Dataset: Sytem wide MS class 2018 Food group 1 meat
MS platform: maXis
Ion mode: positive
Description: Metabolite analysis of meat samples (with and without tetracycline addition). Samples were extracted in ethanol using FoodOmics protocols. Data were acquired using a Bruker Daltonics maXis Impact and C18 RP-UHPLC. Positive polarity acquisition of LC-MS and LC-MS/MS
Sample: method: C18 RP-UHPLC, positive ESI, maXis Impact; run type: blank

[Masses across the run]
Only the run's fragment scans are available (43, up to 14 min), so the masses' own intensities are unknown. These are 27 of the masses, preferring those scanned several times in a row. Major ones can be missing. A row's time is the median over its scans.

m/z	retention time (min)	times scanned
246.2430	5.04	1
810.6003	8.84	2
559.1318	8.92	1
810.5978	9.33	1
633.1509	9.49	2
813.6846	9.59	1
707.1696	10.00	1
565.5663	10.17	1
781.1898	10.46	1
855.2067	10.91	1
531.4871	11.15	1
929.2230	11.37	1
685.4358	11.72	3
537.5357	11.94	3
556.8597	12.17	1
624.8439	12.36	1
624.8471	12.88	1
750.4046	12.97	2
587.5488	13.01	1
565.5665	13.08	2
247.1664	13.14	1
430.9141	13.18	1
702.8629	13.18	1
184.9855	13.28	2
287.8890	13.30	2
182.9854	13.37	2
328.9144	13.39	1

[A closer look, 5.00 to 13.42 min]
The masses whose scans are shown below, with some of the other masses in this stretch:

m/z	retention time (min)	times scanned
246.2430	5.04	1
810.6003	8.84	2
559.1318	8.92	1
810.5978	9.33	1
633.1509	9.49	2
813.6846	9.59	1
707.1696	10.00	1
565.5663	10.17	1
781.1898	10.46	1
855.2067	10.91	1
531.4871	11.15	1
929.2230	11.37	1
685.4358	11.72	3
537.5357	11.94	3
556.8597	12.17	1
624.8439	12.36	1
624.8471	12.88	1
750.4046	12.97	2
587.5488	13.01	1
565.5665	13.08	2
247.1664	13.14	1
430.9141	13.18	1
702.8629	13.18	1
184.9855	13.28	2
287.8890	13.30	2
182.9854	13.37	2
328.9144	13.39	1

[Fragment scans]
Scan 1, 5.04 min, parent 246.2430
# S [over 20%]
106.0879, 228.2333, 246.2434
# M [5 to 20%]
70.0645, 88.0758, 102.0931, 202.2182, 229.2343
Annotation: Neutral losses: H2O to 228.2333. Ion formula C14H32NO2+; adduct and structure open. This scan alone may not settle the call.
Possible structures (probability): Myristic acid, CCCCCCCCCCCCCC(=O)O as [M+NH4]+ 16%; 2-[decyl(2-hydroxyethyl)amino]ethanol, CCCCCCCCCCN(CCO)CCO as [M+H]+ 4%; something else 80%

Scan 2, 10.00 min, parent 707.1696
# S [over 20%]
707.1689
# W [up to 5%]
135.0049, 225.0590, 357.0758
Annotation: Reads as siloxane background ion. This scan alone may not settle the call.

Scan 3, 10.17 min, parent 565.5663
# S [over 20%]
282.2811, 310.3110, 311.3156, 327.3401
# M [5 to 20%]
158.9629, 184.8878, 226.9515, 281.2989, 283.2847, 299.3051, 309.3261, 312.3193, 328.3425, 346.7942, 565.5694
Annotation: Best ion formula, uncertain: C36H73N2O2+. The call may need more than this one scan.

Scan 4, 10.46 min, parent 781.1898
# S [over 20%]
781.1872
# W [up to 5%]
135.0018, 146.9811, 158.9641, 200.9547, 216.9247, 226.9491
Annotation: Reads as siloxane background ion. This scan alone may not settle the call.

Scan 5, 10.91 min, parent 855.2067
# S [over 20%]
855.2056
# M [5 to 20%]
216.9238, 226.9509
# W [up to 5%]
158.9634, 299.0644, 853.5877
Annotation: Reads as siloxane background ion. This scan alone may not settle the call.

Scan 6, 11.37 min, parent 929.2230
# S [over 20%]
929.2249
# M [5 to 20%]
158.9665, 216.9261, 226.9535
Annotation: Reads as siloxane background ion. This scan alone may not settle the call.

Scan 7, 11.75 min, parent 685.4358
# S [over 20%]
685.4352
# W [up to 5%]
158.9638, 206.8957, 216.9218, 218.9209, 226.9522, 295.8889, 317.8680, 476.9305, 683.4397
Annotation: Ion formula C42H63NaO4P+; adduct and structure open. This ion alone may not settle the call.

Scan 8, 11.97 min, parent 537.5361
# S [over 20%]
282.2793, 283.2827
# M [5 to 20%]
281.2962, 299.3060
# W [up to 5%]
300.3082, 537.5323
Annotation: Fragments: 299.3060 C18H39N2O+, 282.2793 C18H36NO+, 281.2962 C18H37N2+. [M+H]+ of C34H68N2O2; a weak lead is N-[2-(hexadecanoylamino)ethyl]hexadecanamide, CCCCCCCCCCCCCCCC(=O)NCCNC(=O)CCCCCCCCCCCCCCC or something close to it.

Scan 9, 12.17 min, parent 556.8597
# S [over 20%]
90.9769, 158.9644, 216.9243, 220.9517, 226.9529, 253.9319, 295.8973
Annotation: Reads as inorganic or metal-containing ion.

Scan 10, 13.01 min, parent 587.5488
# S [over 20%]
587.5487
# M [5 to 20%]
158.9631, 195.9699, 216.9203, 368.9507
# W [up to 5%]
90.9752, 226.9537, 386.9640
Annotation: Ion formula C36H72N2NaO2+; adduct and structure open. This ion alone may not settle the call.

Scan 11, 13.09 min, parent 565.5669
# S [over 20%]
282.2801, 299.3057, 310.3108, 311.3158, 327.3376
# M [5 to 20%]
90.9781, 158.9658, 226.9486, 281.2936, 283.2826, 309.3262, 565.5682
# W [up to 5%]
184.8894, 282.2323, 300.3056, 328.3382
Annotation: Assigned product ions: 310.3108 C20H40NO+, 282.2801 C18H36NO+. [M+H]+ of C36H72N2O2; a weak lead is N-[2-(hexadecanoylamino)ethyl]octadecanamide, CCCCCCCCCCCCCCCCCC(=O)NCCNC(=O)CCCCCCCCCCCCCCC or something close to it. Class: Fatty Acyls.

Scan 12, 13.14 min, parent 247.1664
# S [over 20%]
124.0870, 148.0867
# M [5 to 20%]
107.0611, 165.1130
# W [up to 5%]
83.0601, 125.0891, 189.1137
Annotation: Assigned ions: 148.0867 C8H10N3+, 124.0870 C6H10N3+. Best ion formula, uncertain: C12H19N6+.

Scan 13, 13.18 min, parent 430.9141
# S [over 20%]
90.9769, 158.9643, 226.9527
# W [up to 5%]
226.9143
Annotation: Reads as salt cluster ion.

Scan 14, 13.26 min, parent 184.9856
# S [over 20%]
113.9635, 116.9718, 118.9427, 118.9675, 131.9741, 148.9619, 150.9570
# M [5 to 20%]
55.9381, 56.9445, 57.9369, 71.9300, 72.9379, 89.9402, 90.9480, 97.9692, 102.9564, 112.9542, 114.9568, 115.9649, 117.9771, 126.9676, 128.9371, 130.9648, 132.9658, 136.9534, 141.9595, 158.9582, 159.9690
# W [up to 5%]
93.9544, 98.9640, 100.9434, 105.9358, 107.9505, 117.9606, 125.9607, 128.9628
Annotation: Reads as inorganic or metal-containing ion.

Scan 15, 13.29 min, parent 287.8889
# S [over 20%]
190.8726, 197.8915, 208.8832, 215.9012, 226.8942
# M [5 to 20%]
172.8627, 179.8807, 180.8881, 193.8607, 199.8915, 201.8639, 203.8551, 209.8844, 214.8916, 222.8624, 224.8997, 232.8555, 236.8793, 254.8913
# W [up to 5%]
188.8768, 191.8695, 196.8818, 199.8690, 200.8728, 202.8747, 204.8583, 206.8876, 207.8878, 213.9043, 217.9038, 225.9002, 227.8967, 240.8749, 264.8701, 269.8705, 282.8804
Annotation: Reads as inorganic or metal-containing ion.

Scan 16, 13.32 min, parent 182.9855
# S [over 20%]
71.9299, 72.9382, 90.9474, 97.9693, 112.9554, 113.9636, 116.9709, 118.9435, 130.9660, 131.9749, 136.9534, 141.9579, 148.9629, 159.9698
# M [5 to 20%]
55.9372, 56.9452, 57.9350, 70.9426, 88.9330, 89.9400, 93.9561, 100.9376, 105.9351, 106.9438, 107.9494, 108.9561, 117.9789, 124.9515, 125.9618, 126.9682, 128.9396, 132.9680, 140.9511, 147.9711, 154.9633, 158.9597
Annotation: Reads as inorganic or metal-containing ion.

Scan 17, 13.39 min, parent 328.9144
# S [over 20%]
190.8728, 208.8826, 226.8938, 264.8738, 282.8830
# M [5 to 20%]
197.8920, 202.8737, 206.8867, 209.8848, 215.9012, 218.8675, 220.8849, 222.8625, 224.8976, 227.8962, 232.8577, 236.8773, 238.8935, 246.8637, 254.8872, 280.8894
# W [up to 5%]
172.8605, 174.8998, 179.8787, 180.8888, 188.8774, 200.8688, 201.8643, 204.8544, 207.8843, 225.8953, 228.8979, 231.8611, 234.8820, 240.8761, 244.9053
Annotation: Reads as inorganic or metal-containing ion.

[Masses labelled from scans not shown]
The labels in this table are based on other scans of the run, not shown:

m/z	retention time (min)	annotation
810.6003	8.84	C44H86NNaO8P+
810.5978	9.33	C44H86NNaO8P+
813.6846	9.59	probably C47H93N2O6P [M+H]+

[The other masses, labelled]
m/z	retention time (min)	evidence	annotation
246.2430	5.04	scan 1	probably C14H32NO2+
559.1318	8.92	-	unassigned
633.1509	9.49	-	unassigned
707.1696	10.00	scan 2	probably a siloxane background ion
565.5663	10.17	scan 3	tentatively C36H73N2O2+
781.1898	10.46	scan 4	probably a siloxane background ion
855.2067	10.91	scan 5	probably a siloxane background ion
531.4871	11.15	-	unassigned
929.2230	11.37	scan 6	probably a siloxane background ion
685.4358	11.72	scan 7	probably C42H63NaO4P+
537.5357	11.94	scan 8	tentatively N-[2-(hexadecanoylamino)ethyl]hexadecanamide or an isomer, C34H68N2O2 [M+H]+, usually a lab contaminant
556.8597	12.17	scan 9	probably an inorganic or metal-containing ion
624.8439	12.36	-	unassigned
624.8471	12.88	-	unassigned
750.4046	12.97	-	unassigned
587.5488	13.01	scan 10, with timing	probably [M+Na]+ of the molecule that gives 565.5665 (tentatively N-[2-(hexadecanoylamino)ethyl]octadecanamide or an isomer), usually a lab contaminant
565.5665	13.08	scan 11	tentatively N-[2-(hexadecanoylamino)ethyl]octadecanamide or an isomer, C36H72N2O2 [M+H]+, usually a lab contaminant
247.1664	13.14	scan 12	tentatively C12H19N6+
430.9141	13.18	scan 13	probably a salt cluster ion
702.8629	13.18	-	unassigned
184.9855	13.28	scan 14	probably an inorganic or metal-containing ion
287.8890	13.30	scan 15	probably an inorganic or metal-containing ion
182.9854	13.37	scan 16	probably an inorganic or metal-containing ion
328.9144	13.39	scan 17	probably an inorganic or metal-containing ion

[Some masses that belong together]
- At 13.08 min, 2 masses probably come from one molecule, tentatively N-[2-(hexadecanoylamino)ethyl]octadecanamide or an isomer (C36H72N2O2), usually a lab contaminant: 565.5665 [M+H]+ and 587.5488 [M+Na]+.